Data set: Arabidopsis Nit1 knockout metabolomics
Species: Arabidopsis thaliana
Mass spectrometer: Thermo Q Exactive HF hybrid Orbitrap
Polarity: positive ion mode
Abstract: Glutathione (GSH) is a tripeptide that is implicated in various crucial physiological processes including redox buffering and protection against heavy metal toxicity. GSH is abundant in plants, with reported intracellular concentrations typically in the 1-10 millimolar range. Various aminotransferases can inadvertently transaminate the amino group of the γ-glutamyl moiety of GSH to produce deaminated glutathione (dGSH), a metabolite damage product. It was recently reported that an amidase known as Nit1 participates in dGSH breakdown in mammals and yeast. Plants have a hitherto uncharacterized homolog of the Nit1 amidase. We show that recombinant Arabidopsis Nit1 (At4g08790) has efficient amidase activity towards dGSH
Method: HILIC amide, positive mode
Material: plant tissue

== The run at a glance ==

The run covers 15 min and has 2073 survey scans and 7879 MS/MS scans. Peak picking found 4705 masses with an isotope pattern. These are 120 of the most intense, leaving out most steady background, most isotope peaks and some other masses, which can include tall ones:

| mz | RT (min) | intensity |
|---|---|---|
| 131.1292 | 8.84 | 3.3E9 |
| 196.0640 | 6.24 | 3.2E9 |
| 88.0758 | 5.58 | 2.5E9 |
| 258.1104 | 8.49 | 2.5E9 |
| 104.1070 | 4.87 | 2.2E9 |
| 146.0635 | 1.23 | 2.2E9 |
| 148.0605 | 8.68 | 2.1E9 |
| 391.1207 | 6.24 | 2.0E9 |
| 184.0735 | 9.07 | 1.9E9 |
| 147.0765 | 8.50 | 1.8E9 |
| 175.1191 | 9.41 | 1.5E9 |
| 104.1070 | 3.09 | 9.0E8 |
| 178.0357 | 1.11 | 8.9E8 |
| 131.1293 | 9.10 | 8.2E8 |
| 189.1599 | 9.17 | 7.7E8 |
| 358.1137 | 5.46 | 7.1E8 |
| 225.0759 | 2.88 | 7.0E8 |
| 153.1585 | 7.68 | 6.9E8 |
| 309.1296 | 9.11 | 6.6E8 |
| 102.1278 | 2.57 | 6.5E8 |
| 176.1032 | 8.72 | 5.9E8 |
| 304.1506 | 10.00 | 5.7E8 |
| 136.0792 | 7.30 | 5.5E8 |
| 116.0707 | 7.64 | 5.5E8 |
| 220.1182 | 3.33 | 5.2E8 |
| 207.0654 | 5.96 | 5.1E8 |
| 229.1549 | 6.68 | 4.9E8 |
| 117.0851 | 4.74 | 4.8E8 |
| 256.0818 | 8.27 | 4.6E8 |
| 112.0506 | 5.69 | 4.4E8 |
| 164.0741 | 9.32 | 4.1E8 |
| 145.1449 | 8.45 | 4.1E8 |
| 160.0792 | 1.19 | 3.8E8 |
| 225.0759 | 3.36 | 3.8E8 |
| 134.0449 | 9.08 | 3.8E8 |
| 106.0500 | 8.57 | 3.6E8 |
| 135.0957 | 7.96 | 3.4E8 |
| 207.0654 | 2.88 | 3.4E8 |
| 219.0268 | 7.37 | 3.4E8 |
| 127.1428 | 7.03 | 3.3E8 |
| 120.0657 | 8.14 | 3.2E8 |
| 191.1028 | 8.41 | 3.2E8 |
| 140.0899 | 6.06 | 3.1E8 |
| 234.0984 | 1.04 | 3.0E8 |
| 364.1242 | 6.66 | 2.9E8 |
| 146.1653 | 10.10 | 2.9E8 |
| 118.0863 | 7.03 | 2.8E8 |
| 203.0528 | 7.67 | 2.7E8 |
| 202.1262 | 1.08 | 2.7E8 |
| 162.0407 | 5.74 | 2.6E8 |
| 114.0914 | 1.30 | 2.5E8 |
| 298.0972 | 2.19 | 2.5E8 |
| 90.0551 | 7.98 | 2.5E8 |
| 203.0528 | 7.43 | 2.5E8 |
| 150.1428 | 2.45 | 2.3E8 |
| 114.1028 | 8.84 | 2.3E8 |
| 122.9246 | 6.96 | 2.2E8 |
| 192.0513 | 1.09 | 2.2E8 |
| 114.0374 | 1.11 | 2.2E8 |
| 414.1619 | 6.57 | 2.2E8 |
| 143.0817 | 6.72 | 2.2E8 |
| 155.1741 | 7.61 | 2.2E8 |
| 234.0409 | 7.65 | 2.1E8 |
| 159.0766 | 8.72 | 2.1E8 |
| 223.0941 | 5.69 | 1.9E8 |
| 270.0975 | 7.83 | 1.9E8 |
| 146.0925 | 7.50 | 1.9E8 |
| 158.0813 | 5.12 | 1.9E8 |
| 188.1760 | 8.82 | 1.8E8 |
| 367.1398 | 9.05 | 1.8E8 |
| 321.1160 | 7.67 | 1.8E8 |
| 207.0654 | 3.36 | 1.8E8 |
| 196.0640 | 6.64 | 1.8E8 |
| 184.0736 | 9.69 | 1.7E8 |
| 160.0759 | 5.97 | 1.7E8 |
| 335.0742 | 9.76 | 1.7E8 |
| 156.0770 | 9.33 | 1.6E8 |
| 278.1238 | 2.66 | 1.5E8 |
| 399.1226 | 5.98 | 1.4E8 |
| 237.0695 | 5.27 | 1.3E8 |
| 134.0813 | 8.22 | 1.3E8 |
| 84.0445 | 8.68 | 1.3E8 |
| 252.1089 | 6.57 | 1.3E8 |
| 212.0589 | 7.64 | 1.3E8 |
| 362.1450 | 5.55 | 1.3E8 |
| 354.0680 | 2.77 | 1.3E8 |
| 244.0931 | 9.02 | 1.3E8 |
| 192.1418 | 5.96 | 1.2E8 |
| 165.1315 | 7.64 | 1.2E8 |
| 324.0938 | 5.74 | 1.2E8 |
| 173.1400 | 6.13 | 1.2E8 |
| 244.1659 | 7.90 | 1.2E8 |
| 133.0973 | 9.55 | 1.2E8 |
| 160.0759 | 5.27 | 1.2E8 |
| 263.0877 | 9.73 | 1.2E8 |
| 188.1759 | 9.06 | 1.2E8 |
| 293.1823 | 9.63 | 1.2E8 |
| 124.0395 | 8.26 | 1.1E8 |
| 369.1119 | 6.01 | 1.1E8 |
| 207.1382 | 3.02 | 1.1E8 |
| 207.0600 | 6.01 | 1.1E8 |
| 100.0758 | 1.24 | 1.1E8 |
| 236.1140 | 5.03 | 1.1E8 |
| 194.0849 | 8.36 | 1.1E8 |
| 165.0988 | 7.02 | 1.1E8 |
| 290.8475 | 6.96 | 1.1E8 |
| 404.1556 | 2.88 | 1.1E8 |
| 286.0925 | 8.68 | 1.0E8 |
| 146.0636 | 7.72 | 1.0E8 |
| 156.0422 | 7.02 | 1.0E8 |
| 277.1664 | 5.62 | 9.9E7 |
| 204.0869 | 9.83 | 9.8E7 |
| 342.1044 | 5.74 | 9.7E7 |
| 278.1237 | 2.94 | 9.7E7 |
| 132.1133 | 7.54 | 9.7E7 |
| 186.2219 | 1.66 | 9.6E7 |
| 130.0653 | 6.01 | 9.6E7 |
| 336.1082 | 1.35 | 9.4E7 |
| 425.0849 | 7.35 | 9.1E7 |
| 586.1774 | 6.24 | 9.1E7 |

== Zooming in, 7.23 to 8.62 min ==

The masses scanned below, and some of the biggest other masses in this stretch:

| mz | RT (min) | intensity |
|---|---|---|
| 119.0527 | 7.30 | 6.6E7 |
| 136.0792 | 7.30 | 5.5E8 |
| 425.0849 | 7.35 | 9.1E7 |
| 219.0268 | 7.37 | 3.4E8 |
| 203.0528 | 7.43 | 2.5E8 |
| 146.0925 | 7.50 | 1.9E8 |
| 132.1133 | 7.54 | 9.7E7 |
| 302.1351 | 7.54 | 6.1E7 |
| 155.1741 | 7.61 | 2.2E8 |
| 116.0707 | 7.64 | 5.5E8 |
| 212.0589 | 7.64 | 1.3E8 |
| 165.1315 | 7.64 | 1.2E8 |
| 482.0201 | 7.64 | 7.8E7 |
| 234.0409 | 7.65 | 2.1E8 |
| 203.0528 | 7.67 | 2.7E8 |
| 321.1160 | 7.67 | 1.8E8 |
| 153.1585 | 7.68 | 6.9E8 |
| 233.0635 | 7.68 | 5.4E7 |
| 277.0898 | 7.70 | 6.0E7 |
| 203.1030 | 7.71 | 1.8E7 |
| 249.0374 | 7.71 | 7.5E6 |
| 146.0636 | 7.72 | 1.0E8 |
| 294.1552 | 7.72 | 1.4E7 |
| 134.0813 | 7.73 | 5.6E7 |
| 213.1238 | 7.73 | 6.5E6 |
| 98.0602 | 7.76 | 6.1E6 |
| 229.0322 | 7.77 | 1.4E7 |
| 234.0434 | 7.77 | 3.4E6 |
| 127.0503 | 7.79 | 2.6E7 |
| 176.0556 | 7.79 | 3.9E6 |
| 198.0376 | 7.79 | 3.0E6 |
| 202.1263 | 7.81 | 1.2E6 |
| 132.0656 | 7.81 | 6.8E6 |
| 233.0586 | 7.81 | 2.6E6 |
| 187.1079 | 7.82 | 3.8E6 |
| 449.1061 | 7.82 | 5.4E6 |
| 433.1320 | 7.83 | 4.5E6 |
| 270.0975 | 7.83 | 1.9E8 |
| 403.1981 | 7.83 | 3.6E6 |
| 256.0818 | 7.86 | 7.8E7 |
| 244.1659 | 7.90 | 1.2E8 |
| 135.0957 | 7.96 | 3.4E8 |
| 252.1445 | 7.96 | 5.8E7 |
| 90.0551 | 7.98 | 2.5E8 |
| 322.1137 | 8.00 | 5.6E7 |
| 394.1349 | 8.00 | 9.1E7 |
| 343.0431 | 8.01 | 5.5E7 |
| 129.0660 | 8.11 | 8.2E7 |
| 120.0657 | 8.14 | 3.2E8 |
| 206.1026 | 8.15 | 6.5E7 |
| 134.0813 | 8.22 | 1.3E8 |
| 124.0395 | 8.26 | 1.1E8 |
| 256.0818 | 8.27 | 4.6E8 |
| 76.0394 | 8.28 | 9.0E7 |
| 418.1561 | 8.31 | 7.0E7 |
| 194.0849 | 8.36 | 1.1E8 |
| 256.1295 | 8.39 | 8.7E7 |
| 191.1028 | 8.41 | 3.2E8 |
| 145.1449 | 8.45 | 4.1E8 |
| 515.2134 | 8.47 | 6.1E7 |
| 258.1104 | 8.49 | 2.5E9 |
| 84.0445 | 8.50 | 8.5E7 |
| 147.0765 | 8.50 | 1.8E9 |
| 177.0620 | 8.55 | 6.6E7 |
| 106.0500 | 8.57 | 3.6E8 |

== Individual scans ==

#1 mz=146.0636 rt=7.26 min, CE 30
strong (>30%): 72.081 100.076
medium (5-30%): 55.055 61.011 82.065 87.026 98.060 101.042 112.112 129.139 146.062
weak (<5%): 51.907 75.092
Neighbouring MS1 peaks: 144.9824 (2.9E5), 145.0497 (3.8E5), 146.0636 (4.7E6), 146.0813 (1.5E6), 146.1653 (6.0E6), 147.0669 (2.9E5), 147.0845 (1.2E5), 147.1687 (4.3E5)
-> [M+H]+ of C6H11NOS; a weak lead is 5-methylsulfinylpentyl nitrile, C[S+]([O-])CCCCC#N or something close to it. The spectrum may be mixed.
Possible structures for C6H11NOS [M+H]+ (probability):
- 5-methylsulfinylpentyl nitrile, C[S+]([O-])CCCCC#N: 0.38
- something else: 0.62
Peaks:
- 55.055 = C4H7+ loss of C2H5NOS
- 61.011 = C2H5S+ loss of C4H7NO
- 72.081 = C4H10N+ loss of C2H2OS
- 82.065 = C5H8N+ loss of CH4OS
- 87.026 = C4H7S+ loss of C2H5NO
- 98.060 = C5H8NO+ loss of CH4S
- 100.076 = C5H10NO+ loss of CH2S
- 101.042 = C5H9S+ loss of CH3NO
- 146.062 = C6H12NOS+ (precursor)

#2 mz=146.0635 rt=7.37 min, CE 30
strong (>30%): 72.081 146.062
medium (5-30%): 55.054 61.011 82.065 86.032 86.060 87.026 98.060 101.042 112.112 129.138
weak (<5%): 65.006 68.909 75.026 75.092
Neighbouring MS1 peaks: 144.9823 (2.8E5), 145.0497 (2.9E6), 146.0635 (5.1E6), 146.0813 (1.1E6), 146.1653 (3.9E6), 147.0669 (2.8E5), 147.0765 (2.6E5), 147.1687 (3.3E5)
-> [M+H]+ of C6H11NOS; a weak lead is 5-methylsulfinylpentyl nitrile, C[S+]([O-])CCCCC#N or something close to it. The spectrum may be mixed.
Possible structures for C6H11NOS [M+H]+ (probability):
- 5-methylsulfinylpentyl nitrile, C[S+]([O-])CCCCC#N: 0.38
- something else: 0.62
Peaks:
- 55.054 = C4H7+ loss of C2H5NOS
- 61.011 = C2H5S+ loss of C4H7NO
- 65.006 = CH5OS+ loss of C5H7N
- 72.081 = C4H10N+ loss of C2H2OS
- 82.065 = C5H8N+ loss of CH4OS
- 86.060 = C4H8NO+ loss of C2H4S
- 87.026 = C4H7S+ loss of C2H5NO
- 98.060 = C5H8NO+ loss of CH4S
- 101.042 = C5H9S+ loss of CH3NO
- 146.062 = C6H12NOS+ (precursor)

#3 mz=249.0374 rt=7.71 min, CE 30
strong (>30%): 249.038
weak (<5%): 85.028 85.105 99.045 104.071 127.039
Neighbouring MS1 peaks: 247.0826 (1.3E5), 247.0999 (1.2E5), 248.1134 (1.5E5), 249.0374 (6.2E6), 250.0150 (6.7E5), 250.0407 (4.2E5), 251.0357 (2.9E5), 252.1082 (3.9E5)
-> Likely formula C7H14O7 ([M+K]+, ion C7H14KO7+). Another ion of the same compound would help confirm this.
Peaks:
- 85.028 = C4H5O2+
- 99.045 = C5H7O2+
- 127.039 = C6H7O3+
- 249.038 = C7H14KO7+ (precursor)

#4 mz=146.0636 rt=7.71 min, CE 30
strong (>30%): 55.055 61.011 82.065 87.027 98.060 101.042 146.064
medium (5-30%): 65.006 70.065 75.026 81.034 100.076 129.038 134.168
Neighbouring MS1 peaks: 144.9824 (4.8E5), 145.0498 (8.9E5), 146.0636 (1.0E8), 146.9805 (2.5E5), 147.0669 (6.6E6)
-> Composition C6H12NOS+; not identified further. Likely class: Sulfoxides.
Peaks:
- 55.055 = C4H7+ loss of C2H5NOS
- 61.011 = C2H5S+ loss of C4H7NO
- 65.006 = CH5OS+ loss of C5H7N
- 70.065 = C4H8N+ loss of C2H4OS
- 75.026 = C3H7S+ loss of C3H5NO
- 81.034 = C5H5O+
- 82.065 = C5H8N+ loss of CH4OS
- 87.027 = C4H7S+ loss of C2H5NO
- 98.060 = C5H8NO+ loss of CH4S
- 100.076 = C5H10NO+ loss of CH2S
- 101.042 = C5H9S+ loss of CH3NO
- 129.038 = C6H9OS+ loss of NH3
- 146.064 = C6H12NOS+ (precursor)

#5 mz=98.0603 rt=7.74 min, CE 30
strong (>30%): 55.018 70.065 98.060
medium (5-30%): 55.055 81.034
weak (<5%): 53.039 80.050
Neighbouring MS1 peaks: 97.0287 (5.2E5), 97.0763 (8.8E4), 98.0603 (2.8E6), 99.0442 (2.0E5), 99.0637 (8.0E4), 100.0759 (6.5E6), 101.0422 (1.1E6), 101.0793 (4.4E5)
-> Elutes with scan 4, which has this ion among its fragments, so it may be a piece formed before the scan. Going by this scan only: Composition C5H8NO+; not identified further. Possibly formed in the source.
Peaks:
- 53.039 = C4H5+ loss of CH3NO
- 55.018 = C3H3O+ loss of C2H5N
- 55.055 = C4H7+ loss of HNCO
- 70.065 = C4H8N+ loss of CO
- 81.034 = C5H5O+ loss of NH3
- 98.060 = C5H8NO+ (precursor)

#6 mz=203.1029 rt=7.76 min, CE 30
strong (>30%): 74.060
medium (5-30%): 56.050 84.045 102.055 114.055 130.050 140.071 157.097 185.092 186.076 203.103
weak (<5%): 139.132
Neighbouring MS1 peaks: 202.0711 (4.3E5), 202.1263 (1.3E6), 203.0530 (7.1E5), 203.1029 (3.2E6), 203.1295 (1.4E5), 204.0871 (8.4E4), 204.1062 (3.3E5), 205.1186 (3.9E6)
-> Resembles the [M+H]+ spectrum of Glutamylglycine (NC(CCC(=O)NCC(=O)O)C(=O)O, m/z 205.0819); the precursor differs by +CH2 -O. So [M+H]+ of C8H14N2O4. Treat the relationship as a lead only.
Peaks:
- 56.050 = C3H6N+
- 74.060 = C3H8NO+
- 84.045 = C4H6NO+
- 102.055 = C4H8NO2+
- 114.055 = C5H8NO2+ loss of C3H7NO2
- 130.050 = C5H8NO3+ loss of C3H7NO
- 140.071 = C7H10NO2+ loss of CH5NO2
- 157.097 = C7H13N2O2+ loss of CH2O2
- 186.076 = C8H12NO4+ loss of NH3
- 203.103 = C8H15N2O4+ (precursor)

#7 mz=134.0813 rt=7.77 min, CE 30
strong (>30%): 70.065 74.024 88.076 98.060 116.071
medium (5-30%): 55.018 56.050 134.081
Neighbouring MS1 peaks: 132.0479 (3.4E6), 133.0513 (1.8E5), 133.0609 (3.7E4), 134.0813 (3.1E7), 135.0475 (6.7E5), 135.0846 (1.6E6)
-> Likely formula C5H11NO3 ([M+H]+, ion C5H12NO3+).
Possible structures for C5H11NO3 [M+H]+ (probability):
- 2-amino-4-hydroxypentanoic acid, CC(O)CC(N)C(=O)O: 0.48
- CCC(O)C(N)C(=O)O: 0.05
- something else: 0.47
Peaks:
- 55.018 = C3H3O+
- 56.050 = C3H6N+ loss of C2H6O3
- 70.065 = C4H8N+ loss of CH2O2 + H2O
- 74.024 = C2H4NO2+ loss of C3H8O
- 88.076 = C4H10NO+ loss of CH2O2
- 98.060 = C5H8NO+ loss of 2 H2O
- 116.071 = C5H10NO2+ loss of H2O
- 134.081 = C5H12NO3+ (precursor)

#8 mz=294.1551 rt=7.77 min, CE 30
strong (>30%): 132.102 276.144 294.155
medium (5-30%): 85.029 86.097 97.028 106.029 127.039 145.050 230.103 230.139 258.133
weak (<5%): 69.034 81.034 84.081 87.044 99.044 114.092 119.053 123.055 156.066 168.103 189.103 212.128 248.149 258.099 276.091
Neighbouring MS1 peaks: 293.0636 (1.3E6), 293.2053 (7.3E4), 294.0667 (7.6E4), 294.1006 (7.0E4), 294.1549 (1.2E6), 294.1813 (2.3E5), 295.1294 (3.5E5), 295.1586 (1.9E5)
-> Likely formula C12H23NO7 ([M+H]+, ion C12H24NO7+).
Peaks:
- 69.034 = C4H5O+
- 85.029 = C4H5O2+
- 86.097 = C5H12N+
- 97.028 = C5H5O2+
- 106.029 = C6H4NO+
- 114.092 = C6H12NO+
- 127.039 = C6H7O3+
- 132.102 = C6H14NO2+
- 145.050 = C6H9O4+
- 212.128 = C11H18NO3+
- 230.103 = C10H16NO5+
- 230.139 = C11H20NO4+ loss of CH2O2 + H2O
- 258.133 = C12H20NO5+ loss of 2 H2O
- 276.144 = C12H22NO6+ loss of H2O
- 294.155 = C12H24NO7+ (precursor)

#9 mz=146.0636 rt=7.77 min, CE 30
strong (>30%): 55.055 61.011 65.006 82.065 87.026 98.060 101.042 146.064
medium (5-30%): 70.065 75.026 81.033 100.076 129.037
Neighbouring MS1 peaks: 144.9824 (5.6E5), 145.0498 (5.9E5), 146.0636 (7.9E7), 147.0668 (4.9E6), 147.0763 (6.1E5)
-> Composition C6H12NOS+; not identified further.
Peaks:
- 55.055 = C4H7+ loss of C2H5NOS
- 61.011 = C2H5S+ loss of C4H7NO
- 65.006 = CH5OS+ loss of C5H7N
- 70.065 = C4H8N+ loss of C2H4OS
- 75.026 = C3H7S+ loss of C3H5NO
- 81.033 = C5H5O+
- 82.065 = C5H8N+ loss of CH4OS
- 87.026 = C4H7S+ loss of C2H5NO
- 98.060 = C5H8NO+ loss of CH4S
- 100.076 = C5H10NO+ loss of CH2S
- 101.042 = C5H9S+ loss of CH3NO
- 129.037 = C6H9OS+ loss of NH3
- 146.064 = C6H12NOS+ (precursor)

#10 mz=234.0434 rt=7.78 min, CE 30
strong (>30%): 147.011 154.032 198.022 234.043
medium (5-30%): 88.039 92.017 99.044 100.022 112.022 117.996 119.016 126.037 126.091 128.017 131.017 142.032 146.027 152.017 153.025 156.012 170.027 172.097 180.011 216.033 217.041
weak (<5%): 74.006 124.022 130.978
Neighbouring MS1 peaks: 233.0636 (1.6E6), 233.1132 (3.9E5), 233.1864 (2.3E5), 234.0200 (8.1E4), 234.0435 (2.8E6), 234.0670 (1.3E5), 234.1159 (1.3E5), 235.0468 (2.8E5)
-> Composition C8H12NO5S+; not identified further.
Peaks:
- 74.006 = C2H4NS+
- 88.039 = C3H6NO2+
- 92.017 = C2H6NOS+
- 99.044 = C5H7O2+
- 100.022 = C4H6NS+
- 112.022 = C5H6NS+
- 117.996 = C3H4NO2S+
- 119.016 = C4H7O2S+
- 124.022 = C6H6NS+
- 126.037 = C6H8NS+
- 126.091 = C7H12NO+
- 128.017 = C5H6NOS+
- 131.017 = C5H7O2S+
- 142.032 = C6H8NOS+ loss of C2H4O4
- 146.027 = C5H8NO2S+ loss of C3H4O3
- 147.011 = C5H7O3S+ loss of C3H5NO2
- 152.017 = C7H6NOS+
- 154.032 = C7H8NOS+ loss of CH4O4
- 156.012 = C6H6NO2S+ loss of C2H6O3
- 170.027 = C7H8NO2S+ loss of CH2O2 + H2O
- 180.011 = C8H6NO2S+ loss of 3 H2O
- 198.022 = C8H8NO3S+ loss of 2 H2O
- 216.033 = C8H10NO4S+ loss of H2O
- 234.043 = C8H12NO5S+ (precursor)

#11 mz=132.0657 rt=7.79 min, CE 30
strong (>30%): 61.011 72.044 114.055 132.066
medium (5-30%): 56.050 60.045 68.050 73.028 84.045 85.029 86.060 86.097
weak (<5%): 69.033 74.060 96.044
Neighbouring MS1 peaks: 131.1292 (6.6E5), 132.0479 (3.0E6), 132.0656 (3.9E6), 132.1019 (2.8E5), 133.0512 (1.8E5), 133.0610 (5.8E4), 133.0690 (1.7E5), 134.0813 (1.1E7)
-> Composition C5H10NO3+; not identified further.
Possible structures for C5H11NO4 [M+H-H2O]+ (probability):
- 3-amino-5-(hydroxymethyl)oxolane-2,4-diol, NC1C(O)OC(CO)C1O: 0.24
- 3-amino-2,4,5-trihydroxypentanal, NC(C(O)C=O)C(O)CO: 0.12
- 2-amino-3,4,5-trihydroxypentanal, NC(C=O)C(O)C(O)CO: 0.05
- 4-amino-4-deoxy-arabinopyranose, NC1COC(O)C(O)C1O: 0.05
- 5-(aminomethyl)oxolane-2,3,4-triol, NCC1OC(O)C(O)C1O: 0.03
- something else: 0.51
Peaks:
- 56.050 = C3H6N+ loss of C2H4O3
- 60.045 = C2H6NO+ loss of C3H4O2
- 68.050 = C4H6N+ loss of CH2O2 + H2O
- 72.044 = C3H6NO+ loss of C2H4O2
- 73.028 = C3H5O2+ loss of C2H5NO
- 84.045 = C4H6NO+ loss of CH4O2
- 85.029 = C4H5O2+ loss of CH5NO
- 86.060 = C4H8NO+ loss of CH2O2
- 114.055 = C5H8NO2+ loss of H2O
- 132.066 = C5H10NO3+ (precursor)

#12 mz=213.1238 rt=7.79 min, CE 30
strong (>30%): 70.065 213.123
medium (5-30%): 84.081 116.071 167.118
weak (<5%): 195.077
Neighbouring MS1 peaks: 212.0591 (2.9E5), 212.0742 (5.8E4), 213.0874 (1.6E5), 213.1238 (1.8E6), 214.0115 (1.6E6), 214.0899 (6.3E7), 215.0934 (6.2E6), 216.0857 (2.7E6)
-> [M+H]+ of C10H16N2O3; probably Pro-Pro, O=C(O)C1CCCN1C(=O)C1CCCN1 or a near isomer. Likely class: Carboxylic acids and derivatives.
Peaks:
- 70.065 = C4H8N+
- 84.081 = C5H10N+
- 116.071 = C5H10NO2+ loss of C5H7NO
- 167.118 = C9H15N2O+ loss of CH2O2
- 213.123 = C10H17N2O3+ (precursor)

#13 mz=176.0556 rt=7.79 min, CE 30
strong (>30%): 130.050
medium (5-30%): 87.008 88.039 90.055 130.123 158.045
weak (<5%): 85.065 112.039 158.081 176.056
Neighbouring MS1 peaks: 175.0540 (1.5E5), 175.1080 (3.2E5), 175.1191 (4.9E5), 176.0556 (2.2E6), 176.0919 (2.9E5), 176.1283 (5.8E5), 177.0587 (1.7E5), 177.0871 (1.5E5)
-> Tentatively Alanine, N-(carboxyacetyl)-, CC(NC(=O)CC(=O)O)C(=O)O (C6H9NO5, [M+H]+).
Possible structures for C6H9NO5 [M+H]+ (probability):
- Alanine, N-(carboxyacetyl)-, CC(NC(=O)CC(=O)O)C(=O)O: 0.64
- 3-hydroxy-2-(2-oxopropanoylamino)propanoic acid, CC(=O)C(=O)NC(CO)C(=O)O: 0.05
- something else: 0.31
Peaks:
- 87.008 = C3H3O3+ loss of C3H7NO2
- 88.039 = C3H6NO2+ loss of C3H4O3
- 90.055 = C3H8NO2+ loss of C3H2O3
- 130.050 = C5H8NO3+ loss of CH2O2
- 158.045 = C6H8NO4+ loss of H2O
- 176.056 = C6H10NO5+ (precursor)

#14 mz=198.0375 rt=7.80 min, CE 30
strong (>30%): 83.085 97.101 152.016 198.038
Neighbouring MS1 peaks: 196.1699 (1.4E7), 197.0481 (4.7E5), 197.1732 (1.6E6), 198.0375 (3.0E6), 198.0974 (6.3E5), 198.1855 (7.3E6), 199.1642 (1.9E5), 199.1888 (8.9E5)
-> Appears at about the same time as scan 13, and together they fit one molecule, C6H9NO5, as [M+H]+ there and [M+Na]+ here. So this ion is probably C6H9NNaO5+.

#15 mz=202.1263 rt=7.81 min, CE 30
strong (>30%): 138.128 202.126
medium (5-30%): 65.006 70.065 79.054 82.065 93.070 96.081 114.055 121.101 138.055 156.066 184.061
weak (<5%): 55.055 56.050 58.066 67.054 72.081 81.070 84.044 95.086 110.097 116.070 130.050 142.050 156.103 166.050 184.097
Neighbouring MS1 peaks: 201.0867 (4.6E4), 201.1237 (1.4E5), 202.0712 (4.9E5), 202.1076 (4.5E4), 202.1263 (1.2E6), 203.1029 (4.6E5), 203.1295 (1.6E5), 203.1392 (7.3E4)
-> Tentatively 9-methanesulfinylnonanenitrile, C[S+]([O-])CCCCCCCCC#N (C10H19NOS, [M+H]+).
Possible structures for C10H19NOS [M+H]+ (probability):
- 9-methanesulfinylnonanenitrile, C[S+]([O-])CCCCCCCCC#N: 0.61
- something else: 0.39
Peaks:
- 56.050 = C3H6N+
- 58.066 = C3H8N+
- 65.006 = CH5OS+
- 67.054 = C5H7+
- 70.065 = C4H8N+
- 72.081 = C4H10N+
- 79.054 = C6H7+
- 81.070 = C6H9+
- 82.065 = C5H8N+
- 84.044 = C4H6NO+
- 93.070 = C7H9+
- 95.086 = C7H11+
- 96.081 = C6H10N+
- 121.101 = C9H13+
- 138.128 = C9H16N+ loss of CH4OS
- 202.126 = C10H20NOS+ (precursor)

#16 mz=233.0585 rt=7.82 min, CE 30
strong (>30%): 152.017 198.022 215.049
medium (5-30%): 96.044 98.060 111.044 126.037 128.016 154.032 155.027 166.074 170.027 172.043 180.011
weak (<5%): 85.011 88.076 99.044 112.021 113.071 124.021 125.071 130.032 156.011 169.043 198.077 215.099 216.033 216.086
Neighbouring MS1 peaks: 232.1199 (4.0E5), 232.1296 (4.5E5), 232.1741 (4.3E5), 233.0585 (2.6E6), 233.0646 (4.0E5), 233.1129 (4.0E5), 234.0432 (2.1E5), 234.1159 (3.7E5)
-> Precursor loses H2O to 215.049, H2O + NH3 to 198.022. Low-mass fragments fit 111.044 C6H7O2+, 98.060 C5H8NO+, 96.044 C5H6NO+.

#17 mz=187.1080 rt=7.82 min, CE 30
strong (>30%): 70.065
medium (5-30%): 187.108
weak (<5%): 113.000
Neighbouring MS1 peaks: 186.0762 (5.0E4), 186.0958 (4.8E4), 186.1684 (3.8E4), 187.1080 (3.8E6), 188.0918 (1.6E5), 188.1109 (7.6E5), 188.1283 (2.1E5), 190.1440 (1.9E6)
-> [M+H]+ of C8H14N2O3; a weak lead is H-pro-ala-oh, CC(NC(=O)C1CCCN1)C(=O)O or something close to it. Likely class: Carboxylic acids and derivatives.
Peaks:
- 70.065 = C4H8N+
- 187.108 = C8H15N2O3+ (precursor)

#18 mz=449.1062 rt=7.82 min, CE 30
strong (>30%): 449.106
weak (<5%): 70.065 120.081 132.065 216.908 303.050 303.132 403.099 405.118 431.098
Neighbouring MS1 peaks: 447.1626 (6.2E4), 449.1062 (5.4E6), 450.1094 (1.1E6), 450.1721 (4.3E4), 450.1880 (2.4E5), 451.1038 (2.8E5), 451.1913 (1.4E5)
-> Low-mass fragments fit 132.065 C5H10NO3+, 120.081 C8H10N+, 70.065 C4H8N+. Commonly read as 120.081 (phenylalanine immonium), 70.065 (proline immonium), though other structures fit.

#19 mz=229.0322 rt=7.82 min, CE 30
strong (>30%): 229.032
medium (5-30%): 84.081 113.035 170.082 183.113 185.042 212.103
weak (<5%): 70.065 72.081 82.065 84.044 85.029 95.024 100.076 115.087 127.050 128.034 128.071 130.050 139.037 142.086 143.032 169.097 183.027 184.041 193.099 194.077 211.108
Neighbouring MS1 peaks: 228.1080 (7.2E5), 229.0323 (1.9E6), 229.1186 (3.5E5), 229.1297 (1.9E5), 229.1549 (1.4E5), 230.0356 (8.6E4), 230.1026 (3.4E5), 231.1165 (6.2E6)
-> Precursor loses CO2 to 185.042, C3H2O3 to 143.032. Low-mass fragments fit 113.035 C4H5N2O2+, 95.024 C4H3N2O+, 85.029 C4H5O2+.

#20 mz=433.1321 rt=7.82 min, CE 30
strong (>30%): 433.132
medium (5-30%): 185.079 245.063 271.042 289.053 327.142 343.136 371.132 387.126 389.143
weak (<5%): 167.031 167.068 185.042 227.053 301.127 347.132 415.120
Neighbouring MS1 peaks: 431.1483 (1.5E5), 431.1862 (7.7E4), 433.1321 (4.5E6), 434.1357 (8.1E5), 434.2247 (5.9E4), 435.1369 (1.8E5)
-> Likely formula C16H26O12 ([M+Na]+, ion C16H26NaO12+).
Peaks:
- 167.068 = C7H12NaO3+
- 185.042 = C6H10NaO5+
- 185.079 = C7H14NaO4+
- 227.053 = C8H12NaO6+
- 245.063 = C8H14NaO7+
- 271.042 = C9H12NaO8+
- 289.053 = C9H14NaO9+
- 301.127 = C12H22NaO7+
- 327.142 = C14H24NaO7+
- 343.136 = C14H24NaO8+ loss of C2H2O4
- 347.132 = C13H24NaO9+ loss of C3H2O3
- 371.132 = C15H24NaO9+ loss of CH2O3
- 387.126 = C15H24NaO10+ loss of CH2O2
- 389.143 = C15H26NaO10+ loss of CO2
- 433.132 = C16H26NaO12+ (precursor)

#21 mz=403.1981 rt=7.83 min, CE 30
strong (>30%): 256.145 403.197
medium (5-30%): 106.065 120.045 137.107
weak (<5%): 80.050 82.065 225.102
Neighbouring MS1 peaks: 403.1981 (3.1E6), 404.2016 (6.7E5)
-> Tentative formulas, best first: C20H27N4O5+ 0.88. The first would be C20H26N4O5 as [M+H]+. Assuming C20H27N4O5+: fragments: 256.145 C15H18N3O+, 137.107 C8H13N2+, 120.045 C7H6NO+, 106.065 C7H8N+.

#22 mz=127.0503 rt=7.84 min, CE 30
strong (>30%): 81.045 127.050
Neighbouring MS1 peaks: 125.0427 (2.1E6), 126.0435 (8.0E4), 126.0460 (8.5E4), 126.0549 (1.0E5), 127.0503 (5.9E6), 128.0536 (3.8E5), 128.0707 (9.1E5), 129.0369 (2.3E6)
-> Likely 4-imidazoleacetic acid, O=C(O)Cc1cnc[nH]1 (C5H6N2O2, [M+H]+).
Possible structures for C5H6N2O2 [M+H]+ (probability):
- 4-imidazoleacetic acid, O=C(O)Cc1cnc[nH]1: 0.79
- something else: 0.21
Peaks:
- 81.045 = C4H5N2+ loss of CH2O2
- 127.050 = C5H7N2O2+ (precursor)

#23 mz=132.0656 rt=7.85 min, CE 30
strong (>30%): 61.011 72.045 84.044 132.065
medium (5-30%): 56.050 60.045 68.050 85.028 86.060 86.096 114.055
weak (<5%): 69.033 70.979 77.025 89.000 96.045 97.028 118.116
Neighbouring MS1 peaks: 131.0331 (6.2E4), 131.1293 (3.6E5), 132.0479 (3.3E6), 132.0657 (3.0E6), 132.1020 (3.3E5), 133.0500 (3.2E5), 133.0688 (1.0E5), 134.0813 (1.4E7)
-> Composition C5H10NO3+; not identified further. Likely class: Organooxygen compounds. The spectrum may be mixed.
Possible structures for C5H11NO4 [M+H-H2O]+ (probability):
- 3-amino-5-(hydroxymethyl)oxolane-2,4-diol, NC1C(O)OC(CO)C1O: 0.24
- 3-amino-2,4,5-trihydroxypentanal, NC(C(O)C=O)C(O)CO: 0.12
- 2-amino-3,4,5-trihydroxypentanal, NC(C=O)C(O)C(O)CO: 0.05
- 4-amino-4-deoxy-arabinopyranose, NC1COC(O)C(O)C1O: 0.05
- 5-(aminomethyl)oxolane-2,3,4-triol, NCC1OC(O)C(O)C1O: 0.03
- something else: 0.51
Peaks:
- 56.050 = C3H6N+ loss of C2H4O3
- 60.045 = C2H6NO+ loss of C3H4O2
- 68.050 = C4H6N+ loss of CH2O2 + H2O
- 69.033 = C4H5O+ loss of CH5NO2
- 72.045 = C3H6NO+ loss of C2H4O2
- 84.044 = C4H6NO+ loss of CH4O2
- 85.028 = C4H5O2+ loss of CH5NO
- 86.060 = C4H8NO+ loss of CH2O2
- 114.055 = C5H8NO2+ loss of H2O
- 132.065 = C5H10NO3+ (precursor)

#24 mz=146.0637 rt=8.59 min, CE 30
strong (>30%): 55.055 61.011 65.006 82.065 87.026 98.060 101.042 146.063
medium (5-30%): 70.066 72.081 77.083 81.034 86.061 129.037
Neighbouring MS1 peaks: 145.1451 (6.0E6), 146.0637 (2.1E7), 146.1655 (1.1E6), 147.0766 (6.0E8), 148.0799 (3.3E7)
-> Composition C6H12NOS+; not identified further. Likely class: Sulfoxides.
Peaks:
- 55.055 = C4H7+ loss of C2H5NOS
- 61.011 = C2H5S+ loss of C4H7NO
- 65.006 = CH5OS+ loss of C5H7N
- 70.066 = C4H8N+ loss of C2H4OS
- 72.081 = C4H10N+ loss of C2H2OS
- 81.034 = C5H5O+
- 82.065 = C5H8N+ loss of CH4OS
- 86.061 = C4H8NO+ loss of C2H4S
- 87.026 = C4H7S+ loss of C2H5NO
- 98.060 = C5H8NO+ loss of CH4S
- 101.042 = C5H9S+ loss of CH3NO
- 129.037 = C6H9OS+ loss of NH3
- 146.063 = C6H12NOS+ (precursor)

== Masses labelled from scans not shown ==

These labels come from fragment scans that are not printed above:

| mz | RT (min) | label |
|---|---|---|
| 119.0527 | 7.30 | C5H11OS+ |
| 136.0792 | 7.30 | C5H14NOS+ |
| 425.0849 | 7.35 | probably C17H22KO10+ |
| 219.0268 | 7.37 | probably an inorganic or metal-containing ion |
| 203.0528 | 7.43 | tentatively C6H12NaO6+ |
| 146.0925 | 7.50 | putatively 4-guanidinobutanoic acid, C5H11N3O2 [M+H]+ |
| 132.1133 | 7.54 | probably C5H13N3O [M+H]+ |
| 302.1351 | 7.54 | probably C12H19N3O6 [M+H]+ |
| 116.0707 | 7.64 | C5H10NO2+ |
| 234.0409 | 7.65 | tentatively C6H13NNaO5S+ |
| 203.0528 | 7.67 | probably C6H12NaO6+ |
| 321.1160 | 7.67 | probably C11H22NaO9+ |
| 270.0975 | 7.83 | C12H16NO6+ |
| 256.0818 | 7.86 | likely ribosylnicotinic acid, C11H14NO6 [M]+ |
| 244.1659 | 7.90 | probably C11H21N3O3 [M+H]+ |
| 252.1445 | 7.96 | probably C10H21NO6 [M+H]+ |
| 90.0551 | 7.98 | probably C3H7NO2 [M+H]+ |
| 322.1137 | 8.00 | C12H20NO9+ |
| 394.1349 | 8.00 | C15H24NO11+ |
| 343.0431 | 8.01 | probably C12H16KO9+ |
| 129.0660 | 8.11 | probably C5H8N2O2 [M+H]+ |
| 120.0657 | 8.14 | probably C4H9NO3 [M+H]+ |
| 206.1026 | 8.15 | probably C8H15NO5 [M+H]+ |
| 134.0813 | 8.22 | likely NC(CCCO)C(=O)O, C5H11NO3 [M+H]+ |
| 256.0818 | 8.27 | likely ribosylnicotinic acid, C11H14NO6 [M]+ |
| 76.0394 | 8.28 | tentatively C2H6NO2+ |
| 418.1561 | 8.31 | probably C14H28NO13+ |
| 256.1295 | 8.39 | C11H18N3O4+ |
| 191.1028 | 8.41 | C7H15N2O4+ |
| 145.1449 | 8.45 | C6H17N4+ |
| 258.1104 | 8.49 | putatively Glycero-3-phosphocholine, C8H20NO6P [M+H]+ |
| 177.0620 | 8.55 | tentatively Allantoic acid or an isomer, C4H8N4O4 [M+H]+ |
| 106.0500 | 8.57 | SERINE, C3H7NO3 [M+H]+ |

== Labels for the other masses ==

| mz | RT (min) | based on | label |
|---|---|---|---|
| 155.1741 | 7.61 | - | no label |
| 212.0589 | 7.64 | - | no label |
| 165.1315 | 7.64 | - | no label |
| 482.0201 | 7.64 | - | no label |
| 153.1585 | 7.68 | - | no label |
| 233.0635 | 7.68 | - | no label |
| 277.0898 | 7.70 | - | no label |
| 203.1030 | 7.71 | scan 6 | probably C8H14N2O4 [M+H]+ |
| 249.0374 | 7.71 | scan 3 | probably C7H14O7 [M+K]+ |
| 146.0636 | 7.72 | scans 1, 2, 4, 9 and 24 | tentatively 5-methylsulfinylpentyl nitrile or an isomer, C6H11NOS [M+H]+ (the spectrum may be mixed) |
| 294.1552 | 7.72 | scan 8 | probably C12H23NO7 [M+H]+ |
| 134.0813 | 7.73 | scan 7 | probably C5H11NO3 [M+H]+ |
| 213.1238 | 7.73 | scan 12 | likely Pro-Pro or an isomer, C10H16N2O3 [M+H]+ |
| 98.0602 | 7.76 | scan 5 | C5H8NO+ |
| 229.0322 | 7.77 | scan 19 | no label |
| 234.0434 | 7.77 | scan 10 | C8H12NO5S+ |
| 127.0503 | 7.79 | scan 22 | likely 4-imidazoleacetic acid, C5H6N2O2 [M+H]+ |
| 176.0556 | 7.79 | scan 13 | tentatively Alanine, N-(carboxyacetyl)-, C6H9NO5 [M+H]+ |
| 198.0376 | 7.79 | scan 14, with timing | probably [M+Na]+ of the molecule that gives 176.0556 (tentatively Alanine, N-(carboxyacetyl)-) |
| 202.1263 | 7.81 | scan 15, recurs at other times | tentatively 9-methanesulfinylnonanenitrile, C10H19NOS [M+H]+ (perhaps background, or a peak's tail) |
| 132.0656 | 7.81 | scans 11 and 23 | C5H10NO3+ |
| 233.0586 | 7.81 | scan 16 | no label |
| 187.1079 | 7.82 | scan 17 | tentatively H-pro-ala-oh or an isomer, C8H14N2O3 [M+H]+ |
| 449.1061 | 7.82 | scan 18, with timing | probably [M+K]+ of the molecule that gives 433.1320 (C16H26O12) |
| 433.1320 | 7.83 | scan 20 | probably C16H26O12 [M+Na]+ |
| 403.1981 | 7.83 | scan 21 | no label |
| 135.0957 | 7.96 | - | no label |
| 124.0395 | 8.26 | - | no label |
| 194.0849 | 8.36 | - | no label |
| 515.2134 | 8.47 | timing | probably [2M+H]+ of the molecule that gives 258.1104 (putatively Glycero-3-phosphocholine) |
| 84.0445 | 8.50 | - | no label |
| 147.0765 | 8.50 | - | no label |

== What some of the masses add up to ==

- At 7.79 min, 2 masses probably come from one molecule, tentatively Alanine, N-(carboxyacetyl)- (C6H9NO5): 176.0556 [M+H]+ and 198.0376 [M+Na]+.
- At 7.83 min, 2 masses probably come from one molecule, C16H26O12: 433.1320 [M+Na]+ and 449.1061 [M+K]+.
- At 8.49 min, 2 masses probably come from one molecule, putatively Glycero-3-phosphocholine (C8H20NO6P): 258.1104 [M+H]+ and 515.2134 [2M+H]+.